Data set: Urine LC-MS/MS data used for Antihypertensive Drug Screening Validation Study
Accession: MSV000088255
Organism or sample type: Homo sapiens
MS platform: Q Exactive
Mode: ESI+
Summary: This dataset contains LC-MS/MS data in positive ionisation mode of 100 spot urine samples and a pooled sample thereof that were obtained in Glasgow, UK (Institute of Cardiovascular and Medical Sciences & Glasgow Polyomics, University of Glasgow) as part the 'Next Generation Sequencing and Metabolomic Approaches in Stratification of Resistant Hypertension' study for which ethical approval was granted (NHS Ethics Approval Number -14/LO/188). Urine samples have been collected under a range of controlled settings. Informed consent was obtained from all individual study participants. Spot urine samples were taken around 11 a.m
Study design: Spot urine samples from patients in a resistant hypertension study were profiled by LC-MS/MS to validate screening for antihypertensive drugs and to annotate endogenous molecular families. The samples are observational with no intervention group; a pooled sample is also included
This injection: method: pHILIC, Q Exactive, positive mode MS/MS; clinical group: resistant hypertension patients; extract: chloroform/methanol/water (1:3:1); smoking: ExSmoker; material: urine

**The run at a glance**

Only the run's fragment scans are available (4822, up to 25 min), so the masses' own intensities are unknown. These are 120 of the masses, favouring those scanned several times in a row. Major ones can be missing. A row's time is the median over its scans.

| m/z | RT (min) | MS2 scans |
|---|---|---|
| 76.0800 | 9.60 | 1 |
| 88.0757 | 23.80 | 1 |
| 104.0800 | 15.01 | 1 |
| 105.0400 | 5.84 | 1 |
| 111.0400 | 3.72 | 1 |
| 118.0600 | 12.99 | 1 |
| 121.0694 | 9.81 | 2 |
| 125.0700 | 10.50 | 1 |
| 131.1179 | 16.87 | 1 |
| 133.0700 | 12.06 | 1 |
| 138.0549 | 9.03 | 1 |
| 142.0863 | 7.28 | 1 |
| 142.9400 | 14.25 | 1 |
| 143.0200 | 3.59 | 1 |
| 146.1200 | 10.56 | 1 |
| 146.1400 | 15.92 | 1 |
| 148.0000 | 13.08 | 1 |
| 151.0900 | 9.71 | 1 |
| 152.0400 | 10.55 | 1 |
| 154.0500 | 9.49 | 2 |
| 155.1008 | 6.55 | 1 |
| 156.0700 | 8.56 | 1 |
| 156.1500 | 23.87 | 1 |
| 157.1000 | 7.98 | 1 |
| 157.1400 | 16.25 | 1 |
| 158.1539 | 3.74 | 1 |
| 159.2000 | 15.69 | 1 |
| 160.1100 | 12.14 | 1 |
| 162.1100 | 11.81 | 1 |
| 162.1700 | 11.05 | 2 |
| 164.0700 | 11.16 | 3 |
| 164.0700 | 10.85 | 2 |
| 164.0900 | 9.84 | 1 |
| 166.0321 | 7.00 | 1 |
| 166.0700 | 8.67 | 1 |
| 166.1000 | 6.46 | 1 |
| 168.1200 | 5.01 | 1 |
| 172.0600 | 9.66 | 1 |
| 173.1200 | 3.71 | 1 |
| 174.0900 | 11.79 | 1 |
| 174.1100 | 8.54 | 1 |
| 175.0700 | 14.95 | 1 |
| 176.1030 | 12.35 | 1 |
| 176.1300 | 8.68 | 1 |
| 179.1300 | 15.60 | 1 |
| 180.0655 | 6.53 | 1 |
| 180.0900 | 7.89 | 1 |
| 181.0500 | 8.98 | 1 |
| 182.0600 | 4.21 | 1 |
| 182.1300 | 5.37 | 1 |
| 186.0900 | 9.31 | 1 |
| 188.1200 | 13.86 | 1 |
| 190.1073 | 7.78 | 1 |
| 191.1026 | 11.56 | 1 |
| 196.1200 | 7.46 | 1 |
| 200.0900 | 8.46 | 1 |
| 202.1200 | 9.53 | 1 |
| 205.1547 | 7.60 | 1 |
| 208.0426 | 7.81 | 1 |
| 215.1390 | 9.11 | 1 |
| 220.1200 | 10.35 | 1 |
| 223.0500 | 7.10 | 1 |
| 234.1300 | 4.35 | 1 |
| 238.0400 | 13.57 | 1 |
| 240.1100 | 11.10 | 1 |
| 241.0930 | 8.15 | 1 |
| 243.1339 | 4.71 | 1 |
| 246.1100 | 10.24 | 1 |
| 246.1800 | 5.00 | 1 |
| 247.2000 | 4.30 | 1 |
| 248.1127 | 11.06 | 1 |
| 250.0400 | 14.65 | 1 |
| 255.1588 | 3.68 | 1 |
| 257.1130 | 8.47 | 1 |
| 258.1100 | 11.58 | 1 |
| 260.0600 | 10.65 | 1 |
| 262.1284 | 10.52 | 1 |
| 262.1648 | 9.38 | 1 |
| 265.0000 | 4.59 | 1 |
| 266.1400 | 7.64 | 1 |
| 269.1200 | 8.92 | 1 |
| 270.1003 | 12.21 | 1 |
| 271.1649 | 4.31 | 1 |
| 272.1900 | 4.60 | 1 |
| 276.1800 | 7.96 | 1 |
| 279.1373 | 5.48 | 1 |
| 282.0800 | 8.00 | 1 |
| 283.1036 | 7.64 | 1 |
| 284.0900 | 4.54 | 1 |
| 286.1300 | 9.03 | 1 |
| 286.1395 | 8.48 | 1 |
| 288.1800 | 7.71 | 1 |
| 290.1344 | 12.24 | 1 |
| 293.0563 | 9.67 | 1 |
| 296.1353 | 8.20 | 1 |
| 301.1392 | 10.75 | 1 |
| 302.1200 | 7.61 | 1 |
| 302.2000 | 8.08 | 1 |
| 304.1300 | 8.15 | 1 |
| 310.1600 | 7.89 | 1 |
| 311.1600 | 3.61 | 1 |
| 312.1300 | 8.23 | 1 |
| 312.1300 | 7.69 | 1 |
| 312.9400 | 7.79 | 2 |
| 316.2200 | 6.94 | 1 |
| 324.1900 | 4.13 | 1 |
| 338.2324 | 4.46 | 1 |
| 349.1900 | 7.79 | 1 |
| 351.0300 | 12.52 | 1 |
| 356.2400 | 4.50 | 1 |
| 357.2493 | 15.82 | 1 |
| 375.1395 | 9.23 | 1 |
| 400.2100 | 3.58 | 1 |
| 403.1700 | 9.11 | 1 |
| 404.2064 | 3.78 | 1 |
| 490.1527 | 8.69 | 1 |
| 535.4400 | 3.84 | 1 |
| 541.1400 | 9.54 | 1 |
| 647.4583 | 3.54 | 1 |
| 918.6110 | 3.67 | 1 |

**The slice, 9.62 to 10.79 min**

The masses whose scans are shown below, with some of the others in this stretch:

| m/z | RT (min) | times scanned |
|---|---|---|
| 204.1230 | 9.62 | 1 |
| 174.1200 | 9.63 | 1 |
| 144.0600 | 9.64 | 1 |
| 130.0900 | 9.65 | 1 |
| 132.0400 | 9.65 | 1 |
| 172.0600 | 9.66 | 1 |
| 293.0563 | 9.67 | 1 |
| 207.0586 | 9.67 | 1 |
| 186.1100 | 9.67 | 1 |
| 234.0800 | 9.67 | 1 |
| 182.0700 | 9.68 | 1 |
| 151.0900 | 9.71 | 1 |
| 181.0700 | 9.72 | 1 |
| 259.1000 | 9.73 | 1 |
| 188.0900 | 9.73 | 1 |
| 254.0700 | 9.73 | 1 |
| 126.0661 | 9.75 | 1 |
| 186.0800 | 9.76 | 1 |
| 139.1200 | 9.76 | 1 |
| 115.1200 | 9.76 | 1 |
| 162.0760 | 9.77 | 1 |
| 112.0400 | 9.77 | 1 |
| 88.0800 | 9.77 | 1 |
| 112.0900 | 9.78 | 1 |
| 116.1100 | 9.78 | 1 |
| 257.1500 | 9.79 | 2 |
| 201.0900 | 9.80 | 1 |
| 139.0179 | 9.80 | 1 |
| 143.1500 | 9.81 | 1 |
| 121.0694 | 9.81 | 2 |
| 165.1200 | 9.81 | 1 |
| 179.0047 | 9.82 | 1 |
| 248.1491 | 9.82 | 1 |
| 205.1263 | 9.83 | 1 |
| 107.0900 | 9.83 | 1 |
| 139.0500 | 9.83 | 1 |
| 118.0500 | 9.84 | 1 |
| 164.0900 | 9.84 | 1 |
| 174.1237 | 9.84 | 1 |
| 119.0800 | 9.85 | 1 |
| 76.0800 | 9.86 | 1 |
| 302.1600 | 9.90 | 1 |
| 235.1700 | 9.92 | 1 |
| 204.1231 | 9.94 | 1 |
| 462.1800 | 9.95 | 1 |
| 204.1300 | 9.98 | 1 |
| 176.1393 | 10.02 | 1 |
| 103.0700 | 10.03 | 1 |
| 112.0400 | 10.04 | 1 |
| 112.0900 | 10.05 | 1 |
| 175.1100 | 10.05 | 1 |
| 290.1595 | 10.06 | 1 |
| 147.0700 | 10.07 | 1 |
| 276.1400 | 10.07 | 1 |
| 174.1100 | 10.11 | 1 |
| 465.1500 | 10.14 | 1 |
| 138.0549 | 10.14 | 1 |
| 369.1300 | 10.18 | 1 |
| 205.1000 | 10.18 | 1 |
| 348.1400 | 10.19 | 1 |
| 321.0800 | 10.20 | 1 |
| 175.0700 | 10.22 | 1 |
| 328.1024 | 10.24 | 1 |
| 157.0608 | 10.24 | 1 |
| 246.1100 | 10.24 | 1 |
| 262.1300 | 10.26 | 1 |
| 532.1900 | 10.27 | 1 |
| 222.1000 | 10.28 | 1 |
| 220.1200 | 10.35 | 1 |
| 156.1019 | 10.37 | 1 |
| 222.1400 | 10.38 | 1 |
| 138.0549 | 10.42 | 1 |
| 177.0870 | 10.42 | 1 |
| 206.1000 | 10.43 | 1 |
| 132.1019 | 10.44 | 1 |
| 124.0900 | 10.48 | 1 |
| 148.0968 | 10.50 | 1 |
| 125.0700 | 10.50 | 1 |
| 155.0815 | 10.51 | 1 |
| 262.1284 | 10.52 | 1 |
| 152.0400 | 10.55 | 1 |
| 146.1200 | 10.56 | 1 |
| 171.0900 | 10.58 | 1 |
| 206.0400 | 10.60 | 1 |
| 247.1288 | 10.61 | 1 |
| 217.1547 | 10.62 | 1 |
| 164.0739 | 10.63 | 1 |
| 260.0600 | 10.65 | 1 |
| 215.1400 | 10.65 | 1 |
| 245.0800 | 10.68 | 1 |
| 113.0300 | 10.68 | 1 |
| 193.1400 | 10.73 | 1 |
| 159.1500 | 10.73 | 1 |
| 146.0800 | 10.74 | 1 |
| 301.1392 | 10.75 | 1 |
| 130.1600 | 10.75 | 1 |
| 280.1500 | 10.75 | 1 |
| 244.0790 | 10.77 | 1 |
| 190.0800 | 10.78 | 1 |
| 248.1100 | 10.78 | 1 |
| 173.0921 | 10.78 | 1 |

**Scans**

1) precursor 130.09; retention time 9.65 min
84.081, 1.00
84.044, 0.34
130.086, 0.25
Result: No confident match or formula.

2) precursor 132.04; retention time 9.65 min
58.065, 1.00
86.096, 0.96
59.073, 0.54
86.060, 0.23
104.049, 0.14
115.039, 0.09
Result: Fragments with one fitting formula: 115.039 C5H7O3+.

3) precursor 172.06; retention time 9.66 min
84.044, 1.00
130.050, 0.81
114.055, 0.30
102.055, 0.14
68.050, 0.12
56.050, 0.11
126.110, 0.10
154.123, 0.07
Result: Fragments with one fitting formula: 130.050 C5H8NO3+, 114.055 C5H8NO2+, 102.055 C4H8NO2+, 84.044 C4H6NO+, 68.050 C4H6N+, 56.050 C3H6N+.

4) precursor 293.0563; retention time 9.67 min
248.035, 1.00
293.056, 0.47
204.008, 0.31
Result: Not annotated.

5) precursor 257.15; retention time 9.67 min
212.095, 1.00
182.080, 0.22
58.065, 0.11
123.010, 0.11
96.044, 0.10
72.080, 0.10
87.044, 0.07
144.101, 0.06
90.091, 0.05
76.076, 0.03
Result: Fragments with one fitting formula: 96.044 C5H6NO+, 90.091 C4H12NO+, 87.044 C4H7O2+, 72.080 C4H10N+, 58.065 C3H8N+.

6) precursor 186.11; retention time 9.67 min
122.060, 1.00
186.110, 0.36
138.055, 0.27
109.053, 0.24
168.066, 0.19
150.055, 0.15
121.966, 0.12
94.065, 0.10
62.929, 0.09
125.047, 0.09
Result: No confident match or formula.

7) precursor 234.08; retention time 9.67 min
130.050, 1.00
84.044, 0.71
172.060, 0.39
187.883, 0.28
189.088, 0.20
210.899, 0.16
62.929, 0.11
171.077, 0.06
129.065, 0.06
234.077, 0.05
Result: Reads as inorganic or metal-containing ion. This scan alone may not settle the call.

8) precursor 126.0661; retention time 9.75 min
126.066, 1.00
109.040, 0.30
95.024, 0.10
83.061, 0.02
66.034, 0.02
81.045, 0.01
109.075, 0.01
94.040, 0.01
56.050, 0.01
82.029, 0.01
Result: Level 2: 2-methoxypyrimidin-4-amine | C5H7N3O | [M+H]+ | COc1nccc(N)n1 Could also be 3-Methyl-cytosine (Cn1c(=N)cc[nH]c1=O).
Peak formulas, by exact mass: 126.066 C5H8N3O+ (precursor); 109.040 C5H5N2O+; 95.024 C4H3N2O+; 94.040 C4H4N3+; 83.061 C4H7N2+

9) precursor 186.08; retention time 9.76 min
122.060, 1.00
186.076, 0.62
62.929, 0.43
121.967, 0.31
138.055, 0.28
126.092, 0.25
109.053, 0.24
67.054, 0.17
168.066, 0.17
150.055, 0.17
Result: Fragments with one fitting formula: 67.054 C5H7+.

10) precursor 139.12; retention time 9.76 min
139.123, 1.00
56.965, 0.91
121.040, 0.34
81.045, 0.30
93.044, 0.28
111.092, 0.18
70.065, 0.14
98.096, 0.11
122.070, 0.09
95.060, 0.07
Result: No confident match or formula.

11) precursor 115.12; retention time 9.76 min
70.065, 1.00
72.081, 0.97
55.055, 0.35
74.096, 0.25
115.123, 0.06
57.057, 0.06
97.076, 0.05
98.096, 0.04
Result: Not annotated.

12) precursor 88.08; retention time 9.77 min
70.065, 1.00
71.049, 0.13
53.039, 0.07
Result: Unassigned.

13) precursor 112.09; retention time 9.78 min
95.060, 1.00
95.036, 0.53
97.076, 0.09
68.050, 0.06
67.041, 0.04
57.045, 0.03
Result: No annotation.

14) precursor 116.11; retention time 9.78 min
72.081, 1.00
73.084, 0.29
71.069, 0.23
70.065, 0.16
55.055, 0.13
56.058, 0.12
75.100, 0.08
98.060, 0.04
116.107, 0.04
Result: No annotation.

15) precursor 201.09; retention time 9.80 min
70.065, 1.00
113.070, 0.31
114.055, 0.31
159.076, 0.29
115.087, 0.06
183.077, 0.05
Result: Fragments with one fitting formula: 70.065 C4H8N+.

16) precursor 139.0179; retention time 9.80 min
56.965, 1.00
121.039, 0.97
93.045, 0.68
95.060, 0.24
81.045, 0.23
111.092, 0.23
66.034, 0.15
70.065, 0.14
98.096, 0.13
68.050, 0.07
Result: Fragments with one fitting formula: 93.045 C5H5N2+, 66.034 C4H4N+.

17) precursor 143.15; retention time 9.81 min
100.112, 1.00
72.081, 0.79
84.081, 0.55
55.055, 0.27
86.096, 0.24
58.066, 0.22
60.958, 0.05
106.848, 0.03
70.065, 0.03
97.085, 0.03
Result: The ion at 72.081 would be the monomer if this is a proton-bound dimer.

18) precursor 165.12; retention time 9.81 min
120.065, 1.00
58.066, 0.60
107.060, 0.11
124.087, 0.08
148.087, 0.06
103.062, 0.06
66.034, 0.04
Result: No annotation.

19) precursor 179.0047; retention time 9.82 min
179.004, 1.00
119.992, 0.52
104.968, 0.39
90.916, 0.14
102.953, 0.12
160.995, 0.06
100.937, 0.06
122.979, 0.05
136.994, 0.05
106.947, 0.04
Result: Reads as inorganic or metal-containing ion.

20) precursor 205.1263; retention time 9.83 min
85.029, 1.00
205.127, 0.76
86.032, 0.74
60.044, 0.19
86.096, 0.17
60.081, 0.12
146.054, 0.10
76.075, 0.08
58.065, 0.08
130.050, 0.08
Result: Composition C9H18NO4+; not identified further. What was isolated is the M+1 isotope of that ion.

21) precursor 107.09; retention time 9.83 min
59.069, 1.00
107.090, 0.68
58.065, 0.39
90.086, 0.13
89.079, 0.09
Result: Composition C4H12NO2+; not identified further. What was isolated is the M+1 isotope of that ion.

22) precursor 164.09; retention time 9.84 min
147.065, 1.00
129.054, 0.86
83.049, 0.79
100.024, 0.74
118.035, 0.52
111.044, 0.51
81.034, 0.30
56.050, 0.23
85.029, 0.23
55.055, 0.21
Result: Unassigned.

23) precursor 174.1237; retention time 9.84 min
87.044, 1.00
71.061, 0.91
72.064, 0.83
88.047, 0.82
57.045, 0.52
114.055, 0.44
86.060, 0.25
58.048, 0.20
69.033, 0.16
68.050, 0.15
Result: Fragments with one fitting formula: 114.055 C5H8NO2+, 87.044 C4H7O2+, 86.060 C4H8NO+, 71.061 C3H7N2+, 69.033 C4H5O+, 68.050 C4H6N+, 57.045 C2H5N2+.

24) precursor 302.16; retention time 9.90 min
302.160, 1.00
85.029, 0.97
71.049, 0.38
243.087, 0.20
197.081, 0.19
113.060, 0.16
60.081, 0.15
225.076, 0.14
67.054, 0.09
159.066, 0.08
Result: Fragments are those of a acylcarnitine. Mass fits CAR 7:2;O2, C14H23NO6, as [M+H]+.
Peak formulas, by exact mass: 302.160 C14H24NO6+ (precursor); 225.076 C11H13O5+; 197.081 C10H13O4+; 113.060 C6H9O2+; 85.029 C4H5O2+; 71.049 C4H7O+; 67.054 C5H7+; 60.081 C3H10N+

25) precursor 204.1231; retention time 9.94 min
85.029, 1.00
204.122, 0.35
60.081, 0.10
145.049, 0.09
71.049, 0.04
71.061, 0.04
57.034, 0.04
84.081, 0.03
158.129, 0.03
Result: Acetylcarnitine, C9H17NO4, [M+H]+, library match (level 2). SMILES CC(=O)OC(CC(=O)[O-])C[N+](C)(C)C.
Peak formulas, by exact mass: 204.122 C9H18NO4+ (precursor); 145.049 C6H9O4+; 85.029 C4H5O2+ acylcarnitine marker; 84.081 C5H10N+; 60.081 C3H10N+ protonated trimethylamine; 57.034 C3H5O+

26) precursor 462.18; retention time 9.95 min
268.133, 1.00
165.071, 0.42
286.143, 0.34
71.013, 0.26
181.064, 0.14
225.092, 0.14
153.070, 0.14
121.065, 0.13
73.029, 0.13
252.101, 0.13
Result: Fragments with one fitting formula: 153.070 C12H9+, 121.065 C8H9O+, 73.029 C3H5O2+, 71.013 C3H3O2+.

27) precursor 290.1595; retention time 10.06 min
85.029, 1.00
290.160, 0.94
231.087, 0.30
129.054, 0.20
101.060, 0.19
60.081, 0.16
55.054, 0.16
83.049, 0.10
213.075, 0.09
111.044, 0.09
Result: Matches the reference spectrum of CAR 6:1;O2: C13H23NO6, ion [M+H]+. Only the carbons, unsaturation and extra oxygens of the chain are known.
Peak formulas, by exact mass: 290.160 C13H24NO6+ (precursor); 231.087 C10H15O6+; 213.075 C10H13O5+; 129.054 C6H9O3+; 101.060 C5H9O2+; 85.029 C4H5O2+; 83.049 C5H7O+; 60.081 C3H10N+; 55.054 C4H7+

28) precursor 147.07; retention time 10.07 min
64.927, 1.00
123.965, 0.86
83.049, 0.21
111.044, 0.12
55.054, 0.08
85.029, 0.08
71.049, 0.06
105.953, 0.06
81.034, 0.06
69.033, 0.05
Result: Fragments with one fitting formula: 71.049 C4H7O+, 55.054 C4H7+.

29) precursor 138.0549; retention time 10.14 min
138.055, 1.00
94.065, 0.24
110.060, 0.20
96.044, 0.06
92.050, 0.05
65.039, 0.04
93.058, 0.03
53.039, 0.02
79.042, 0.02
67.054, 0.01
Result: [M+H]+ of Trigonelline (C7H7NO2); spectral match. C[n+]1cccc(C(=O)[O-])c1.
Peak formulas, by exact mass: 138.055 C7H8NO2+ (precursor); 110.060 C6H8NO+; 96.044 C5H6NO+; 94.065 C6H8N+; 93.058 C6H7N+•; 92.050 C6H6N+; 67.054 C5H7+; 65.039 C5H5+; 53.039 C4H5+

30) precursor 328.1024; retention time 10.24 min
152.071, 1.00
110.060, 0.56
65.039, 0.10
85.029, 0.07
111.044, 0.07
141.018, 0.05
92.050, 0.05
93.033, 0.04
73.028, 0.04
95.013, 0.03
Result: Neutral formula C14H17NO8 ([M+H]+); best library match Acetaminophen glucuronide, SMILES CC(=O)Nc1ccc(OC2OC(C(=O)O)C(O)C(O)C2O)cc1. A positional isomer or stereoisomer could give the same spectrum.
Peak formulas, by exact mass: 152.071 C8H10NO2+; 141.018 C6H5O4+; 110.060 C6H8NO+; 95.013 C5H3O2+; 93.033 C6H5O+; 92.050 C6H6N+; 85.029 C4H5O2+; 73.028 C3H5O2+; 65.039 C5H5+

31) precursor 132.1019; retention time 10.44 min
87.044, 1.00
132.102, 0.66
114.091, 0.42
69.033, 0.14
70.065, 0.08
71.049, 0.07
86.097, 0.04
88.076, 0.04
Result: [M+H]+ of C6H13NO2; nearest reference CCNCCCC(=O)O, or a close isomer. The isomer 2-(ethylamino)-2-methylpropanoic acid (CCNC(C)(C)C(=O)O) fits about as well.
Peak formulas, by exact mass: 132.102 C6H14NO2+ (precursor); 114.091 C6H12NO+; 87.044 C4H7O2+; 71.049 C4H7O+; 69.033 C4H5O+

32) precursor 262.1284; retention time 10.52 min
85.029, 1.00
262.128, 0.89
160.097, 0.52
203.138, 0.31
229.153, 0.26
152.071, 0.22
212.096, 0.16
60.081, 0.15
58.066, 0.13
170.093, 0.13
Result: [M+H]+ of CAR 4:1;O2, C11H19NO6 (rule-based lipid annotation).
Peak formulas, by exact mass: 262.128 C11H20NO6+ (precursor); 160.097 C7H14NO3+; 152.071 C8H10NO2+; 85.029 C4H5O2+; 60.081 C3H10N+; 58.066 C3H8N+

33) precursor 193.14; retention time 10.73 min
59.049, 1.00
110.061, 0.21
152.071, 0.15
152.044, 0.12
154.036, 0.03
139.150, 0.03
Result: No confident match or formula.

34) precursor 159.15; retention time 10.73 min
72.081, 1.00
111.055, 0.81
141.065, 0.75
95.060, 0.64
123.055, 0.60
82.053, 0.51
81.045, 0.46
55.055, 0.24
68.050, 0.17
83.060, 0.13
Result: Fragments with one fitting formula: 72.081 C4H10N+, 55.055 C4H7+.

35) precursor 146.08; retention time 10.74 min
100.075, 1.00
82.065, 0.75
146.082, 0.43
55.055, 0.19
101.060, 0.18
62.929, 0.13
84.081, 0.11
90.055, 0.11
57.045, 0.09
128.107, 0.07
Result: Fragments with one fitting formula: 101.060 C5H9O2+, 100.075 C5H10NO+, 90.055 C3H8NO2+, 84.081 C5H10N+, 82.065 C5H8N+, 55.055 C4H7+.

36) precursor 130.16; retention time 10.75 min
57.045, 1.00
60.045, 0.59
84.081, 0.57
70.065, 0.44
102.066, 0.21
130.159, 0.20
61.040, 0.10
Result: Unknown.

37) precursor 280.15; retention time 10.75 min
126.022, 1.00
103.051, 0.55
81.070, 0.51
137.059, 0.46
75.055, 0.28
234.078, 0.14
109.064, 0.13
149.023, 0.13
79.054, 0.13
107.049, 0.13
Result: Fragments with one fitting formula: 109.064 C7H9O+, 103.051 C3H7N2O2+, 81.070 C6H9+, 79.054 C6H7+, 75.055 C2H7N2O+.

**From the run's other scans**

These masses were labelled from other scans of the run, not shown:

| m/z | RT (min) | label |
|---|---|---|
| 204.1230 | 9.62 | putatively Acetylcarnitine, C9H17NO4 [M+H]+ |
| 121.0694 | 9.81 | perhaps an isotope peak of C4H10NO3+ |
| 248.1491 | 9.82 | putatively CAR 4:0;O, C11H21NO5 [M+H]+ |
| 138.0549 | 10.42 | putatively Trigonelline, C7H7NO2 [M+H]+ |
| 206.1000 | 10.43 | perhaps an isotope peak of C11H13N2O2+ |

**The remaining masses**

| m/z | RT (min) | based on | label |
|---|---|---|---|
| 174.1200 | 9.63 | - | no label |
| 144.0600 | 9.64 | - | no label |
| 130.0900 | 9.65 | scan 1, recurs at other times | no label (perhaps background, or a peak's tail) |
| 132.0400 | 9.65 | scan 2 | no label |
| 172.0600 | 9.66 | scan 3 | no label |
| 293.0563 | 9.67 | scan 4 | no label |
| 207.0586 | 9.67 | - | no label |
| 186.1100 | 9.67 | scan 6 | no label |
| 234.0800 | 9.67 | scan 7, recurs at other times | probably an inorganic or metal-containing ion (perhaps background, or a peak's tail) |
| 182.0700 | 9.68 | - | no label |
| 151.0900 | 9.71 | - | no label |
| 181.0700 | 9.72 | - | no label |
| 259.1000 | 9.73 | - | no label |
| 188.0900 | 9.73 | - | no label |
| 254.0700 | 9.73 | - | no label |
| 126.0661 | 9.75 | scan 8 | putatively 2-methoxypyrimidin-4-amine or an isomer, C5H7N3O [M+H]+ |
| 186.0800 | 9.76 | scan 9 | no label |
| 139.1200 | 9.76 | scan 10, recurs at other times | no label (perhaps background, or a peak's tail) |
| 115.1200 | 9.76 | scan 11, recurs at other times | no label (perhaps background, or a peak's tail) |
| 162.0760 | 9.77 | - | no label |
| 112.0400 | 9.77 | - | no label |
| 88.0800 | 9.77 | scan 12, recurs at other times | no label (perhaps background, or a peak's tail) |
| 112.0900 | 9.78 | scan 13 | no label |
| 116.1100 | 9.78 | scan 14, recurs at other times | no label (perhaps background, or a peak's tail) |
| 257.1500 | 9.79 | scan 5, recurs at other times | no label (perhaps background, or a peak's tail) |
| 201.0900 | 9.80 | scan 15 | no label |
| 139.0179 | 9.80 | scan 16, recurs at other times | no label (perhaps background, or a peak's tail) |
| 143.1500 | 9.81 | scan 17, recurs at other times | no label (perhaps background, or a peak's tail) |
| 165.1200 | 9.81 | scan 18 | no label |
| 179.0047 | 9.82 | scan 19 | probably an inorganic or metal-containing ion |
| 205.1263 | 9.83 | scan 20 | perhaps an isotope peak of C9H18NO4+ |
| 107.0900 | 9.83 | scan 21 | perhaps an isotope peak of C4H12NO2+ |
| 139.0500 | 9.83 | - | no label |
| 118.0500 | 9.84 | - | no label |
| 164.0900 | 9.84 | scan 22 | no label |
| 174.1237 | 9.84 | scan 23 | no label |
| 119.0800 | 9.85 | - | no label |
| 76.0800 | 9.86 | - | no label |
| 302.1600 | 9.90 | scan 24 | CAR 7:2;O2, C14H23NO6 [M+H]+ |
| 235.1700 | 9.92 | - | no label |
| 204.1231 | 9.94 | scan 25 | putatively Acetylcarnitine, C9H17NO4 [M+H]+ |
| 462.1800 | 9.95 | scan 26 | no label |
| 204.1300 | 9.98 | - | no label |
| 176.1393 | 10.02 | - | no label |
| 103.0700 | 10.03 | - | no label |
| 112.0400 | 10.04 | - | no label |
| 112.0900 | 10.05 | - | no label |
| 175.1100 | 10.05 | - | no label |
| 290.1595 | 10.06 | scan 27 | putatively CAR 6:1;O2, C13H23NO6 [M+H]+ |
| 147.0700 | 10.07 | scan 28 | no label |
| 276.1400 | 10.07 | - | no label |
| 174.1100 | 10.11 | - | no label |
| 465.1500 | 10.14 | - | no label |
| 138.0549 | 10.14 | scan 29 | putatively Trigonelline, C7H7NO2 [M+H]+ |
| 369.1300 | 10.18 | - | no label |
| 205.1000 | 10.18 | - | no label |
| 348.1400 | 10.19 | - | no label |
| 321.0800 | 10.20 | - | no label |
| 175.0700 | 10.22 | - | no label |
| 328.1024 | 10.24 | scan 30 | putatively Acetaminophen glucuronide or an isomer, C14H17NO8 [M+H]+ |
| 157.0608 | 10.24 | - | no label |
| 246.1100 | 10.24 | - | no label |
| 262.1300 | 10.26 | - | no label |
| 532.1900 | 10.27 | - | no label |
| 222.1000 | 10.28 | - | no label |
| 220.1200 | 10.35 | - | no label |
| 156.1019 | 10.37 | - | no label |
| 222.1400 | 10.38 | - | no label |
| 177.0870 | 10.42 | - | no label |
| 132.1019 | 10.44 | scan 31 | tentatively CCNCCCC(=O)O or an isomer, C6H13NO2 [M+H]+ |
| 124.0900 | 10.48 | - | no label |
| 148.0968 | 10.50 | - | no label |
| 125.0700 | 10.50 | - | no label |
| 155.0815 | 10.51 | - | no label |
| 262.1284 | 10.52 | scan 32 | CAR 4:1;O2, C11H19NO6 [M+H]+ |
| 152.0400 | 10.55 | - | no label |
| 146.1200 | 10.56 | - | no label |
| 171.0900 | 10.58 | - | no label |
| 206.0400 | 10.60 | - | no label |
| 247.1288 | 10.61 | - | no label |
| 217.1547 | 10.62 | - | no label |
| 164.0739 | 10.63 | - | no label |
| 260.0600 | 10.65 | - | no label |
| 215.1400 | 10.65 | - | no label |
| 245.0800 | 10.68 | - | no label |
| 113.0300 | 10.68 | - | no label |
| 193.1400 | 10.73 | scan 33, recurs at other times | no label (perhaps background, or a peak's tail) |
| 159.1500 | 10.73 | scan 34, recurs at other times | no label (perhaps background, or a peak's tail) |
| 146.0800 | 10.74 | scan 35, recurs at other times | no label (perhaps background, or a peak's tail) |
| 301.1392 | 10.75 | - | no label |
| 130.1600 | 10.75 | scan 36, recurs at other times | no label (perhaps background, or a peak's tail) |
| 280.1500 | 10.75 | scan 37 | no label |
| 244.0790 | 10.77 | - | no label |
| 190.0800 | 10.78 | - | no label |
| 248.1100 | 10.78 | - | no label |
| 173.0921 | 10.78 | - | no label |